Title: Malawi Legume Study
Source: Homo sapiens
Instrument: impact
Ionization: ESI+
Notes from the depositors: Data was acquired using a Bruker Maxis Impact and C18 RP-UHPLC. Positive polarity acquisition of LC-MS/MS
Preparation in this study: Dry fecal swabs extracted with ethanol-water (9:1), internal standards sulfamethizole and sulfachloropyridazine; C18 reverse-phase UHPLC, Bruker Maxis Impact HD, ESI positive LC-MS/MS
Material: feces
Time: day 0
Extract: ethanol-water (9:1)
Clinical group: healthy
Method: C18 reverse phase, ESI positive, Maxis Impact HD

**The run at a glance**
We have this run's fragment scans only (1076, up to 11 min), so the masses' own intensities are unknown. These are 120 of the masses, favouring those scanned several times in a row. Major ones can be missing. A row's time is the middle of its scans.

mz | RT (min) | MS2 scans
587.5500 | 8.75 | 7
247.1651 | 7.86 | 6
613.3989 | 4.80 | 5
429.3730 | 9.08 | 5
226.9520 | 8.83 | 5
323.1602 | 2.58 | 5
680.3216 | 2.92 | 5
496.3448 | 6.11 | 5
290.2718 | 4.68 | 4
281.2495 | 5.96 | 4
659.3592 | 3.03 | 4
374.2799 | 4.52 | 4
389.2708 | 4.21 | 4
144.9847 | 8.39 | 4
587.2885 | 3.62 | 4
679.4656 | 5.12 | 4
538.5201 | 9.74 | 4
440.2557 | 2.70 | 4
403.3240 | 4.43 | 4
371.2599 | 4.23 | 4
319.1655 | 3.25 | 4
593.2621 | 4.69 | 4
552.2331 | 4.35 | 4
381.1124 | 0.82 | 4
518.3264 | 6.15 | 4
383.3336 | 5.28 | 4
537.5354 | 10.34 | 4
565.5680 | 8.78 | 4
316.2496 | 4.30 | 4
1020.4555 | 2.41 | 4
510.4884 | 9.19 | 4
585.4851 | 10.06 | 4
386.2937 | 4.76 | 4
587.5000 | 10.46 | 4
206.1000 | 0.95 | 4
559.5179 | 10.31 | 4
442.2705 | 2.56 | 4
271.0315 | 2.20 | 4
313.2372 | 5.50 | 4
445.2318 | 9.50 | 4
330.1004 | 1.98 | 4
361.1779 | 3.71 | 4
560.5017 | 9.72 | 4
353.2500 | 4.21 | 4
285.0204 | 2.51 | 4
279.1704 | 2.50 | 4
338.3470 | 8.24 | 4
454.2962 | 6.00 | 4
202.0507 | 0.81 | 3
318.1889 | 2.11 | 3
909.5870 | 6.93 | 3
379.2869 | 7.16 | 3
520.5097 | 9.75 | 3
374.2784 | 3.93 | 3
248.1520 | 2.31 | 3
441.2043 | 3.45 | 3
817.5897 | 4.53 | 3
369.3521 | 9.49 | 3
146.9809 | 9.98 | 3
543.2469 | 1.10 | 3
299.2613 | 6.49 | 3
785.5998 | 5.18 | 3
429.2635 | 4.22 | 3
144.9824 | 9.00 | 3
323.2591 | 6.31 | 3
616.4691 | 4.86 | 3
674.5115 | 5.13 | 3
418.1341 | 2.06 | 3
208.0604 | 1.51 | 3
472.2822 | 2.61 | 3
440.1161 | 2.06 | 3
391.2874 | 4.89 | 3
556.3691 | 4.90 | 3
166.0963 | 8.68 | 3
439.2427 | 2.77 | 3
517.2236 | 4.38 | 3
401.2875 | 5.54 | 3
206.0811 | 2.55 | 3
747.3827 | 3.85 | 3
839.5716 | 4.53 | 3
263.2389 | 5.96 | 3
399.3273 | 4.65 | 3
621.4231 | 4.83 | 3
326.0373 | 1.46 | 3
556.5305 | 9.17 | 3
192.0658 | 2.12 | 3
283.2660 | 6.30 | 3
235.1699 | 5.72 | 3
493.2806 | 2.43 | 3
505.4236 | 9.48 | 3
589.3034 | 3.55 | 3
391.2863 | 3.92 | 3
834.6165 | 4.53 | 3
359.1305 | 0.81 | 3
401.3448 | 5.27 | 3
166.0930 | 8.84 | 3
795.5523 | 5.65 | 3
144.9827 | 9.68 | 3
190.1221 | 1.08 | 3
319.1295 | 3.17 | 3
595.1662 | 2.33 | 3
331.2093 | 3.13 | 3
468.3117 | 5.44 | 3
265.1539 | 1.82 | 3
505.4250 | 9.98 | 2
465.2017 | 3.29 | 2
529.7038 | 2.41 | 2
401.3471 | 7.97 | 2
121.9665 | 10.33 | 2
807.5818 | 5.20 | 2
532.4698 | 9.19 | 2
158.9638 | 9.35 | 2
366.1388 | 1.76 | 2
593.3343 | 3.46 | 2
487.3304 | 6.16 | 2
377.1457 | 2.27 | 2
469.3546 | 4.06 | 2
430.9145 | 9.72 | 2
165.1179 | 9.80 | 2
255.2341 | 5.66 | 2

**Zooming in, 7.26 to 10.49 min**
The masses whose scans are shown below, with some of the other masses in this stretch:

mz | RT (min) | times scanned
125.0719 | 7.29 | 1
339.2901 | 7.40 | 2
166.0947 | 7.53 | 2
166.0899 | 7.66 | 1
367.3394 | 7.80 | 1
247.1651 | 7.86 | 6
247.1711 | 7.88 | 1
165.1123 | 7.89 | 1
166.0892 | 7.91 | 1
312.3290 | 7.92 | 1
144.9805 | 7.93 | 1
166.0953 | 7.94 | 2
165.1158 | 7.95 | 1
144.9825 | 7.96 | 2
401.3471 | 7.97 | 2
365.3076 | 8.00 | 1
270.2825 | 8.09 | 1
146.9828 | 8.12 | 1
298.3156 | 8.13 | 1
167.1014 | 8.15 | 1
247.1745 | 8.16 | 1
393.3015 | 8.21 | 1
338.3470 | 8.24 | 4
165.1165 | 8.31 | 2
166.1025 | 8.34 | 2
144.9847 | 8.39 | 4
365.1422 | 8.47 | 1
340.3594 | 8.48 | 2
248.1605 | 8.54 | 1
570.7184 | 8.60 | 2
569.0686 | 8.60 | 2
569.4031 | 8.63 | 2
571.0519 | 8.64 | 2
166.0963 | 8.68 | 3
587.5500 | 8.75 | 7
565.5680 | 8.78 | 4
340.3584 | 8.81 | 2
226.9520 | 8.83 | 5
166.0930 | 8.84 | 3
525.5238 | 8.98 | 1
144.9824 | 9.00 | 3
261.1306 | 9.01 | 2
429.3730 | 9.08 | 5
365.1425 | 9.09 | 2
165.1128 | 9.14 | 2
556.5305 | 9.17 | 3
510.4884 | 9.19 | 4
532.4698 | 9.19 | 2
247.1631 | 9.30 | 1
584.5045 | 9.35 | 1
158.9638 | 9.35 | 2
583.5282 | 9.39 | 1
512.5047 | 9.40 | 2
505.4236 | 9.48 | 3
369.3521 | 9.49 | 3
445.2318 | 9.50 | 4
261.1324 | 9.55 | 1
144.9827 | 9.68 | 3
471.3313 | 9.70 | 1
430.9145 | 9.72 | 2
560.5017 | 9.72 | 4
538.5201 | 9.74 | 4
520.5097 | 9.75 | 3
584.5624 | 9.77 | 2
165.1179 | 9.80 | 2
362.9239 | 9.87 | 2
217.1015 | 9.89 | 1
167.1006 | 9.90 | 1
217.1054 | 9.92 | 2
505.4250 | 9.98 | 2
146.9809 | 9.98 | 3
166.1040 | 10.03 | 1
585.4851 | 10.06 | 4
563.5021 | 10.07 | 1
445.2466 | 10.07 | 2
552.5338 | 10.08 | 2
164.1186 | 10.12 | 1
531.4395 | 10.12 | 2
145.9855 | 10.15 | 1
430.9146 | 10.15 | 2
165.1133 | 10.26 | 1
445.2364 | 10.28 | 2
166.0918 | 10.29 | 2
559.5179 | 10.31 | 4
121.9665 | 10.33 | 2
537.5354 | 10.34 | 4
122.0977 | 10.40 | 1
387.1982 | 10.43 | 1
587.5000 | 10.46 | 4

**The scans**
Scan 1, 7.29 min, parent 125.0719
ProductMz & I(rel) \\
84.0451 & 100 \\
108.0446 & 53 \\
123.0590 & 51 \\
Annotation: The ion is C6H9N2O+. Estimated probability 0.96.
Peaks: 84.0451 C4H6NO+ (C2H3N lost); 108.0446 C6H6NO+ (NH3 lost)

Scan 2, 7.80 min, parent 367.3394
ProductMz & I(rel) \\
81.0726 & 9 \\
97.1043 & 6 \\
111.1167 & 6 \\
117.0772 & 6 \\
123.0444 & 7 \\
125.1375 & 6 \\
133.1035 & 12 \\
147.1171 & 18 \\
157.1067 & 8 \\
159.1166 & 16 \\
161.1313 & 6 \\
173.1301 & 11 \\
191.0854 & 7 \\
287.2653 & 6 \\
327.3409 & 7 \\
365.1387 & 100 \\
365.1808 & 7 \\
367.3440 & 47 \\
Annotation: The ion is C27H43+. A better scan would help confirm this. Much of the strong signal is not assigned to this ion.

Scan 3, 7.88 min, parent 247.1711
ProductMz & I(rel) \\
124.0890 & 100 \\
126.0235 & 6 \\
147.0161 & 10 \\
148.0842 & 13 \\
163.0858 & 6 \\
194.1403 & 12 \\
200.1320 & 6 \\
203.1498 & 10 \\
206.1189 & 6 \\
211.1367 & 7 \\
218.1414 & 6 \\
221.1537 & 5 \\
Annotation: The ion is C12H19N6+. A better scan would help confirm this. Much of the strong signal is not assigned to this ion.

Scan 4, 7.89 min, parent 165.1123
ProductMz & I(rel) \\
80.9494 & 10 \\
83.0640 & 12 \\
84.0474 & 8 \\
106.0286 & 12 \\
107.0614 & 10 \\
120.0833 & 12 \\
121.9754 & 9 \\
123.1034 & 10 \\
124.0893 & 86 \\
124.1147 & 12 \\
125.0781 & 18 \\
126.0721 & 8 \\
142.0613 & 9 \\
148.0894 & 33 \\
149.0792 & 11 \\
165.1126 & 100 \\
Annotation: Tentative composition C8H13N4+. A better scan would help confirm this.

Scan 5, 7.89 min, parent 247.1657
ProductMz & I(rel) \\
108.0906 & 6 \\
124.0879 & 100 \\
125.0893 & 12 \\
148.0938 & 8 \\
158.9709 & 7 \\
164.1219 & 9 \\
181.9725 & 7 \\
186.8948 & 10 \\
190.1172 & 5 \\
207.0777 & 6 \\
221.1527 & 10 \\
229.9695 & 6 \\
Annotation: The ion is C12H19N6+. A better scan would help confirm this. Estimated probability 0.96.
Peaks: 124.0879 C6H10N3+; 221.1527 C10H17N6+ (C2H2 lost)

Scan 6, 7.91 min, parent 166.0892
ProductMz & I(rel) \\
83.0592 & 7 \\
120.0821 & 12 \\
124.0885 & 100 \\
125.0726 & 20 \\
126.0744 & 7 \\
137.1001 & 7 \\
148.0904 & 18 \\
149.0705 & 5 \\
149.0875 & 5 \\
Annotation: Ion C9H12NO2+, likely [M+H]+ of C9H11NO2; structure open. A better scan would help confirm this. Estimated probability 0.72.
Peaks: 120.0821 C8H10N+ (CH2O2 lost)
Candidates for C9H11NO2 [M+H]+, with the chance of each: 0.33 Methacetin, COc1ccc(NC(C)=O)cc1; 0.03 Phenylalanine, NC(Cc1ccccc1)C(=O)O; 0.64 none of these

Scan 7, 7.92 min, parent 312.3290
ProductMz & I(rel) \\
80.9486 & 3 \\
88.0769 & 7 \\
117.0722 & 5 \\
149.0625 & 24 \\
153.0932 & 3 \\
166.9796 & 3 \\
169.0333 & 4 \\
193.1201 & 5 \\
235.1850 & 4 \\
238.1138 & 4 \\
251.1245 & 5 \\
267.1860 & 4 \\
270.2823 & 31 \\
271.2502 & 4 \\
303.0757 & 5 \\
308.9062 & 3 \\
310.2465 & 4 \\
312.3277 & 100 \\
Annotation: Tentative composition C20H42NO+. A better scan would help confirm this.

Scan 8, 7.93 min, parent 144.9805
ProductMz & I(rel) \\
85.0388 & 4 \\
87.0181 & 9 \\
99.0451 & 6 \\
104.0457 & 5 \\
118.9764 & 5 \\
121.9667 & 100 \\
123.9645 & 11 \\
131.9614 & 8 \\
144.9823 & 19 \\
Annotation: Likely inorganic or metal-containing ion. A better scan would help confirm this. Estimated probability 0.72.

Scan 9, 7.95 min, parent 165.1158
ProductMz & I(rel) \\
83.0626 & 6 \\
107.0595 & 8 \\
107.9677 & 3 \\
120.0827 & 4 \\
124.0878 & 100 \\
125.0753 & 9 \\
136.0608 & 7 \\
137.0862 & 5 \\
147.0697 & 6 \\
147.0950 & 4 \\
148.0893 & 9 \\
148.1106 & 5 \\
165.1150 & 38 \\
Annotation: Tentative composition C8H13N4+. A better scan would help confirm this. Estimated probability 0.86.
Peaks: 107.0595 C6H7N2+ (C2H6N2 lost); 124.0878 C6H10N3+ (C2H3N lost); 165.1150 C8H13N4+ precursor

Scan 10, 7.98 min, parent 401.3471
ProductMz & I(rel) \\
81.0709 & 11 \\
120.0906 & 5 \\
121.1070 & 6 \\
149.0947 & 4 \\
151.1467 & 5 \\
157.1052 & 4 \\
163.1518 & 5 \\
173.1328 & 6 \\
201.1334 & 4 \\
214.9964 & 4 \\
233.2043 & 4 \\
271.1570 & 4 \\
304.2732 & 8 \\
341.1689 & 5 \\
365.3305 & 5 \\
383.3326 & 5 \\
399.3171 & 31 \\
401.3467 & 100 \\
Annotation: Tentative composition C27H45O2+. A better scan would help confirm this.

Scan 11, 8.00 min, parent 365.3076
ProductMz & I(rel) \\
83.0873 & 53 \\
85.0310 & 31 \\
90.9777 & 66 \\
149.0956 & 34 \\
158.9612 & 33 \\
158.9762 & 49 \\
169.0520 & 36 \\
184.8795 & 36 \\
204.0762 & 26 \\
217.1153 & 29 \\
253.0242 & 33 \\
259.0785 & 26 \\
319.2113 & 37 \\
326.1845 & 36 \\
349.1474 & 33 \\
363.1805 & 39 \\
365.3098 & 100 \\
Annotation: Tentative composition C21H42NaO3+. Another ion of the same compound would help confirm this.

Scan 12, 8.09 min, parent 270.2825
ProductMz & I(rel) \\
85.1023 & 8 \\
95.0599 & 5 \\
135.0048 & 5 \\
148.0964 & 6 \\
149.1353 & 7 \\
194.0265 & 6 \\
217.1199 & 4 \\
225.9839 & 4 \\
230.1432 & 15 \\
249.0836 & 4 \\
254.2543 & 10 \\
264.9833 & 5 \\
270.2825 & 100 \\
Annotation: Tentative composition C17H36NO+. A better scan would help confirm this.

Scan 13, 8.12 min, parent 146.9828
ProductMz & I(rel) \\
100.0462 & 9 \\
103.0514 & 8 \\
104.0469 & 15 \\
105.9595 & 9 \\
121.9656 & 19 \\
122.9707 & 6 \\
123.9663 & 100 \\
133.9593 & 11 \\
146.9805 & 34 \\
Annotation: Likely inorganic or metal-containing ion. Estimated probability 0.80.

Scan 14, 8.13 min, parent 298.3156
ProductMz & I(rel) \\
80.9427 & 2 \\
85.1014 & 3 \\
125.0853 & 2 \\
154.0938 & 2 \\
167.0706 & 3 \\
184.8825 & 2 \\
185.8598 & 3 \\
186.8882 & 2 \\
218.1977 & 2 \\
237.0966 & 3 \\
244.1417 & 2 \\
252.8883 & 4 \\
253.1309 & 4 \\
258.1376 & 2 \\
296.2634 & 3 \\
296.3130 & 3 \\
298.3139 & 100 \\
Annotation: Tentative composition C19H40NO+. A better scan would help confirm this.

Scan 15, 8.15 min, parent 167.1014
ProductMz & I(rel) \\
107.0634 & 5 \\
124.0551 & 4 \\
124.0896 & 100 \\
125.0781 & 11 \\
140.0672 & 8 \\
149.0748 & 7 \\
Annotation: Tentative composition C8H12N3O+. What was isolated is the M+1 isotope of that ion.

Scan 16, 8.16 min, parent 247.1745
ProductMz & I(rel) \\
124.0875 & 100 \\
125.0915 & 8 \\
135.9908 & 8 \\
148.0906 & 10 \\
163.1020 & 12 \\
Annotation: Formula candidates: C13H27O2S+, score 0.35.

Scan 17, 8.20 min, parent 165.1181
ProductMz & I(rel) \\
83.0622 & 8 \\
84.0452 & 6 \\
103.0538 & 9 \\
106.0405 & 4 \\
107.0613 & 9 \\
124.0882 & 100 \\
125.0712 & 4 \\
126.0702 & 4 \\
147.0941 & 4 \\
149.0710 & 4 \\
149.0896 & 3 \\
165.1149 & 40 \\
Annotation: No annotation.

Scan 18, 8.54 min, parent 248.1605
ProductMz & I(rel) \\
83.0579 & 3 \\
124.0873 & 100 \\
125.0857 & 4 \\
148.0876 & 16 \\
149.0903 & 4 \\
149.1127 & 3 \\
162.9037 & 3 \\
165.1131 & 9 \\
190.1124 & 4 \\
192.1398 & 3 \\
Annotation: Formula candidates: C10H22N3O4+, score 0.16.

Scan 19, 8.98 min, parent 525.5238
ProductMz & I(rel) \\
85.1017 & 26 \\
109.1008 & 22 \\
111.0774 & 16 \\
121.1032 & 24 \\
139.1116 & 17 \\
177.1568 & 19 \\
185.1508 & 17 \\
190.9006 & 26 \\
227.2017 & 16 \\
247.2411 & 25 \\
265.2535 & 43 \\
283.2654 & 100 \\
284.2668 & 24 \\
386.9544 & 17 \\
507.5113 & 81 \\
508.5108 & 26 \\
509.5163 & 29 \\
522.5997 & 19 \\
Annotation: Losses from the precursor: H2O to 507.5113. Formula candidates: C34H69O3+, score 0.88. Top candidate: [M+H]+ of C34H68O3. Assuming C34H69O3+: fragment formulas: 507.5113 C34H67O2+, 283.2654 C18H35O2+, 265.2535 C18H33O+, 247.2411 C18H31+, 227.2017 C14H27O2+, 139.1116 C9H15O+, 109.1008 C8H13+, 85.1017 C6H13+.

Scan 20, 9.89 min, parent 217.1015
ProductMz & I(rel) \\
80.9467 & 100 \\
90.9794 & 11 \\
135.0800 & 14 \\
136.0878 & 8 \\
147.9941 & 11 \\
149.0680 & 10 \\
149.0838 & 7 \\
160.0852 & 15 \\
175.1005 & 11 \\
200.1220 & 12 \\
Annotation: Likely inorganic or metal-containing ion. A better scan would help confirm this. Estimated probability 0.77.

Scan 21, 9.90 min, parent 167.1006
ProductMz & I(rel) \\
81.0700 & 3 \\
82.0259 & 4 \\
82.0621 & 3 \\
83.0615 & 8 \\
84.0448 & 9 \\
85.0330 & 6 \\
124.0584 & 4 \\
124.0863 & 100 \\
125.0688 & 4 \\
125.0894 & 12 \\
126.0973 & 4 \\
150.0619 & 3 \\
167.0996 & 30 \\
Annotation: Ion C8H12N3O+, likely [M+H]+ of C8H11N3O; structure open. What was isolated is the M+1 isotope of that ion. Estimated probability 0.81.

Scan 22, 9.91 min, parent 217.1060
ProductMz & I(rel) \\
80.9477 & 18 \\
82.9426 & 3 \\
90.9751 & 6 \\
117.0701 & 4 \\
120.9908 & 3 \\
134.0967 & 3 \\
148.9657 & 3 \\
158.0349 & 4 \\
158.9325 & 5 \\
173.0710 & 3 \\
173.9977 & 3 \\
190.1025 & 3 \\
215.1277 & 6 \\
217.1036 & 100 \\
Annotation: Likely inorganic or metal-containing ion. A better scan would help confirm this. Estimated probability 0.78.

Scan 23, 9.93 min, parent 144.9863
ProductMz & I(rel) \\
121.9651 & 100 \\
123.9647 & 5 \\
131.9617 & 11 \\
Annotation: Tentative composition C5H2N2NaS+. Much of the strong signal is not assigned to this ion.

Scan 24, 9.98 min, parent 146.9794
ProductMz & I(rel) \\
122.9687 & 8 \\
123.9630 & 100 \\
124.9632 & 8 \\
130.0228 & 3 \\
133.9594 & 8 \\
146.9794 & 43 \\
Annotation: Likely inorganic or metal-containing ion. Estimated probability 0.80.

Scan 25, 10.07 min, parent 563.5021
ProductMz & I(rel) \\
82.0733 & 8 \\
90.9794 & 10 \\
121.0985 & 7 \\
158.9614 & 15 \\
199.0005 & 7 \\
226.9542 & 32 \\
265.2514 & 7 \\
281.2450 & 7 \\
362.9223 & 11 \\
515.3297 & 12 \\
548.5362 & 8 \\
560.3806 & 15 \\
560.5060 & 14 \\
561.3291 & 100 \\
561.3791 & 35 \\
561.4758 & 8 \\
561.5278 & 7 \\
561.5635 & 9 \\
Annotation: Tentative composition C36H67O4+. A better scan would help confirm this. Much of the strong signal is not assigned to this ion.

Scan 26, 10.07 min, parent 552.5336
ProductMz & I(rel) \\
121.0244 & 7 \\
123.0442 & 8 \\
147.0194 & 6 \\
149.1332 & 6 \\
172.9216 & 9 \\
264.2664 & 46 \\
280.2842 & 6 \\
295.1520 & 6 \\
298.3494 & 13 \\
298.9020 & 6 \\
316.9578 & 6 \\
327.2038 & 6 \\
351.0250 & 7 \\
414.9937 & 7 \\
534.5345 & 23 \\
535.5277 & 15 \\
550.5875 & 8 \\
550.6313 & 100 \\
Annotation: The ion is C35H70NO3+. A better scan would help confirm this.

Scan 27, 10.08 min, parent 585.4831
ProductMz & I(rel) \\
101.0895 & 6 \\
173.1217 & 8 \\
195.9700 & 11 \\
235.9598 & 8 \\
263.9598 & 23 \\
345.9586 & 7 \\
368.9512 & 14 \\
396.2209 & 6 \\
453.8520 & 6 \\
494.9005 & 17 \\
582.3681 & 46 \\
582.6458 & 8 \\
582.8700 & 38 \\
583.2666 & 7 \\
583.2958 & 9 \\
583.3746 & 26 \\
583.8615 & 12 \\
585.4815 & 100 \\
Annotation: Tentative composition C36H66NaO4+. A better scan would help confirm this. Much of the strong signal is not assigned to this ion.

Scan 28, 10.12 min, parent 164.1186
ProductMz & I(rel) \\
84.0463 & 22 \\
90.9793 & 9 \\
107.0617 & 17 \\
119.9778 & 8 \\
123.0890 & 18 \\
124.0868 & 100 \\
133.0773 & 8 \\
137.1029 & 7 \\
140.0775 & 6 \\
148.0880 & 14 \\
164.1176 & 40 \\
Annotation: Ion C9H14N3+, likely [M+H]+ of C9H13N3; structure open. Estimated probability 0.86.
Peaks: 107.0617 C6H7N2+ (C3H7N lost); 124.0868 C6H10N3+ (C3H4 lost); 133.0773 C8H9N2+ (CH5N lost); 148.0880 C8H10N3+ (CH4 lost); 164.1176 C9H14N3+ precursor

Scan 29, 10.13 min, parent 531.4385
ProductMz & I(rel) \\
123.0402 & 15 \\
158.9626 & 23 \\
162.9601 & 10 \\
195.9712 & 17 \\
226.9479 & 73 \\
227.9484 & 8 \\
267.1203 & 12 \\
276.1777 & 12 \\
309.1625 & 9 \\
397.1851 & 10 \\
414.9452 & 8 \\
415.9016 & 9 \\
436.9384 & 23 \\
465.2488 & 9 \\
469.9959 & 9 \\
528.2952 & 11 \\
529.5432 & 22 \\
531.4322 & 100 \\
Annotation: Tentative composition C32H60NaO4+. Another ion of the same compound would help confirm this.

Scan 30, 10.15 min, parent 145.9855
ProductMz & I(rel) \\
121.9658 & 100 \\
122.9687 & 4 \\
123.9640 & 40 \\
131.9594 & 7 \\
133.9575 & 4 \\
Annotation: Likely inorganic or metal-containing ion. Estimated probability 0.80.

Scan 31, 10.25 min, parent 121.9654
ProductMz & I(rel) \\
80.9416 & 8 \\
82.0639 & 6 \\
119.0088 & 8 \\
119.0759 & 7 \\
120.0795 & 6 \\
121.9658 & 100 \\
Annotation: Likely inorganic or metal-containing ion. A better scan would help confirm this. Estimated probability 0.71.

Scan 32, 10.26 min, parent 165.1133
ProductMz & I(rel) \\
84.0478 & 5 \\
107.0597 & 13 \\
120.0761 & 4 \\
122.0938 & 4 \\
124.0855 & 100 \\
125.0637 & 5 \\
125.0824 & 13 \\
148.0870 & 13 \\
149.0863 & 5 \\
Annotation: Tentative composition C8H13N4+. A better scan would help confirm this. Estimated probability 0.75.
Peaks: 107.0597 C6H7N2+ (C2H6N2 lost); 124.0855 C6H10N3+ (C2H3N lost); 125.0824 C5H9N4+ (C3H4 lost); 148.0870 C8H10N3+ (NH3 lost)

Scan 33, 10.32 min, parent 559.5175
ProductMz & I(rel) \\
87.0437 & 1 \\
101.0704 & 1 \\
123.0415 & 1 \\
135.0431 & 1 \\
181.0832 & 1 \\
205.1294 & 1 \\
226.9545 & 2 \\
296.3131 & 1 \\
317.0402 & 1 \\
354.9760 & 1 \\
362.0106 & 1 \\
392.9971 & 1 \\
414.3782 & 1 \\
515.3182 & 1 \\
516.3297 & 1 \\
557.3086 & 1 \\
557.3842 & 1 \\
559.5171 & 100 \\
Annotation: Tentative composition C34H68N2NaO2+. Another ion of the same compound would help confirm this.

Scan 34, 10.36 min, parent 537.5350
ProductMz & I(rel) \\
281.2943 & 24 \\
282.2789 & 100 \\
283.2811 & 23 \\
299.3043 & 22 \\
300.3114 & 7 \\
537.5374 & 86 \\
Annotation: [M+H]+ of C34H68N2O2; a weak lead is N-[2-(hexadecanoylamino)ethyl]hexadecanamide, CCCCCCCCCCCCCCCC(=O)NCCNC(=O)CCCCCCCCCCCCCCC or something close to it. Estimated probability 0.67. Class: Fatty Acyls.
Peaks: 281.2943 C18H37N2+; 282.2789 C18H36NO+; 299.3043 C18H39N2O+; 537.5374 C34H69N2O2+ precursor

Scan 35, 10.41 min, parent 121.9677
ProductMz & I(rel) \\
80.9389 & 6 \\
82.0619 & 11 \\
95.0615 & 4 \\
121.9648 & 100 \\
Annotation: Likely inorganic or metal-containing ion. A better scan would help confirm this. Estimated probability 0.77.

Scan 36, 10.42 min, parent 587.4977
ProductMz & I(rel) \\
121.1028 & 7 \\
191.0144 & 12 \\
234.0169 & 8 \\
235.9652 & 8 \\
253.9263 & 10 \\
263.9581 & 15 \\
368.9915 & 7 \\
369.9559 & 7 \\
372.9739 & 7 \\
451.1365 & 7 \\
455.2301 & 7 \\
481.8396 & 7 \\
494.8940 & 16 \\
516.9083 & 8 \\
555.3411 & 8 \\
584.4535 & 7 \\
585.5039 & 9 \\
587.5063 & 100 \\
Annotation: Tentative composition C36H68NaO4+. Another ion of the same compound would help confirm this.

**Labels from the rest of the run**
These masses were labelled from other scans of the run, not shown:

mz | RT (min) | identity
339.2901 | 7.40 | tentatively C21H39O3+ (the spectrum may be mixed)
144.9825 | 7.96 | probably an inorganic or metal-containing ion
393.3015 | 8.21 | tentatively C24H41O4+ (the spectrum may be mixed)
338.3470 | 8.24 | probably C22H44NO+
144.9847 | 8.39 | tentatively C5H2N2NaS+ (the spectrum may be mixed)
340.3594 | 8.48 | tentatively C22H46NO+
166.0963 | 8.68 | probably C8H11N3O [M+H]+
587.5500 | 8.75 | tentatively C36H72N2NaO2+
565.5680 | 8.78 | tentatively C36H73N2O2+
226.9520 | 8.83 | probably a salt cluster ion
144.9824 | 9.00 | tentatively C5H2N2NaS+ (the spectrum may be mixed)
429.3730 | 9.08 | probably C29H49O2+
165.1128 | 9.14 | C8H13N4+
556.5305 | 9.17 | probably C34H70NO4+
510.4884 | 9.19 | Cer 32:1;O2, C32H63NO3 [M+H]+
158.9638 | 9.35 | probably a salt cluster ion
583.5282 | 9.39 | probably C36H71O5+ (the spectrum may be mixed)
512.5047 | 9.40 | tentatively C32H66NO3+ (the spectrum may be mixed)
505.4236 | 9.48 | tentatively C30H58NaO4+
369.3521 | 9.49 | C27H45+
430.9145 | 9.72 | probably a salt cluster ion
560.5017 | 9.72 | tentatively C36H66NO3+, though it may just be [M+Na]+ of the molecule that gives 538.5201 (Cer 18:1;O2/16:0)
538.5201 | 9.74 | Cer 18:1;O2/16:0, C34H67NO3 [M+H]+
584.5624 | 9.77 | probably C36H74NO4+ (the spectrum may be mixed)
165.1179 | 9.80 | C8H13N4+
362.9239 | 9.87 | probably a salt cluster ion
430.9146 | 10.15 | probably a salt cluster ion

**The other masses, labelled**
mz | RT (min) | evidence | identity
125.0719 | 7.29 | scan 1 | C6H9N2O+
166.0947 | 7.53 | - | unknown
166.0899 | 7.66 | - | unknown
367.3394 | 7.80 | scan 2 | probably C27H43+ (the spectrum may be mixed)
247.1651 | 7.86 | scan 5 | probably C12H19N6+
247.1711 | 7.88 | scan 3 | probably C12H19N6+ (the spectrum may be mixed)
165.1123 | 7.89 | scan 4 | tentatively C8H13N4+
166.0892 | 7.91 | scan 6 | probably C9H11NO2 [M+H]+
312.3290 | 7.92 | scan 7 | tentatively C20H42NO+
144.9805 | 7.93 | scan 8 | probably an inorganic or metal-containing ion
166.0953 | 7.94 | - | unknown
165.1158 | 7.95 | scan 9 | tentatively C8H13N4+
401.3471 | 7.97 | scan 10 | tentatively C27H45O2+
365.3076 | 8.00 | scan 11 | tentatively C21H42NaO3+
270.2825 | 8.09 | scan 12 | tentatively C17H36NO+
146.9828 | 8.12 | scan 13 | probably an inorganic or metal-containing ion
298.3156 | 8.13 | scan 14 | tentatively C19H40NO+
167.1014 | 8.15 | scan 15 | perhaps an isotope peak of C8H12N3O+
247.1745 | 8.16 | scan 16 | unknown
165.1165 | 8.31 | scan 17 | unknown
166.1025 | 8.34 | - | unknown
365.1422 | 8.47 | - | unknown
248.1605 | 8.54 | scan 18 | unknown
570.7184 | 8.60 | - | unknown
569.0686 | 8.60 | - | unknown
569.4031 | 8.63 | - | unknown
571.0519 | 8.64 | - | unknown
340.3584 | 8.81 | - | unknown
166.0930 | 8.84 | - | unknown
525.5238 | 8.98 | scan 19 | unknown
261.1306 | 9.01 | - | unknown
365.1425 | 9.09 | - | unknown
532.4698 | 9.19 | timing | probably [M+Na]+ of the molecule that gives 510.4884 (Cer 32:1;O2)
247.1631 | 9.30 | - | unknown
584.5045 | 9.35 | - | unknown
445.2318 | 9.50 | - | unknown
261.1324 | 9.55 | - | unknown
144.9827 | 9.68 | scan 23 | tentatively C5H2N2NaS+ (the spectrum may be mixed)
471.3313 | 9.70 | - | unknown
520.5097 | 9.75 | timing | probably [M+H-H2O]+ of the molecule that gives 538.5201 (Cer 18:1;O2/16:0)
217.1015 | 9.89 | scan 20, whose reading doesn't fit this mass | unknown
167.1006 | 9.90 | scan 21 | perhaps an isotope peak of C8H12N3O+
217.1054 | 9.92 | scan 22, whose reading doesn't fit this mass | unknown
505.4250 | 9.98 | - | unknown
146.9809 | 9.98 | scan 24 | probably an inorganic or metal-containing ion
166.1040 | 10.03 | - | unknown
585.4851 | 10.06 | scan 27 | tentatively C36H66NaO4+ (the spectrum may be mixed)
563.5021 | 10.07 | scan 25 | tentatively C36H67O4+ (the spectrum may be mixed)
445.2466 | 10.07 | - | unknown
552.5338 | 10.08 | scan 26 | probably C35H70NO3+
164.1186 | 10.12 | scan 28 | probably C9H13N3 [M+H]+
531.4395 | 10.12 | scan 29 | tentatively C32H60NaO4+
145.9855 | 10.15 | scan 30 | probably an inorganic or metal-containing ion
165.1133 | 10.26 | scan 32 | tentatively C8H13N4+
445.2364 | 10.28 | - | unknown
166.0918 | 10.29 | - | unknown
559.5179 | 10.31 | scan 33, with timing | probably [M+Na]+ of the molecule that gives 537.5354 (tentatively N-[2-(hexadecanoylamino)ethyl]hexadecanamide or an isomer), usually a lab contaminant
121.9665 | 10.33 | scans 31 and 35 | probably an inorganic or metal-containing ion
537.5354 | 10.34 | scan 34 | tentatively N-[2-(hexadecanoylamino)ethyl]hexadecanamide or an isomer, C34H68N2O2 [M+H]+, usually a lab contaminant
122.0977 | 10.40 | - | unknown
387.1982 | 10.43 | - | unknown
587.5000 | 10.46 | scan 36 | tentatively C36H68NaO4+

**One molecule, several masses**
- At 9.19 min, 2 masses probably come from one molecule, Cer 32:1;O2 (C32H63NO3): 510.4884 [M+H]+ and 532.4698 [M+Na]+.
- At 9.74 min, 2 masses probably come from one molecule, Cer 18:1;O2/16:0 (C34H67NO3): 538.5201 [M+H]+ and 520.5097 [M+H-H2O]+.
- At 10.34 min, 2 masses probably come from one molecule, tentatively N-[2-(hexadecanoylamino)ethyl]hexadecanamide or an isomer (C34H68N2O2), usually a lab contaminant: 537.5354 [M+H]+ and 559.5179 [M+Na]+.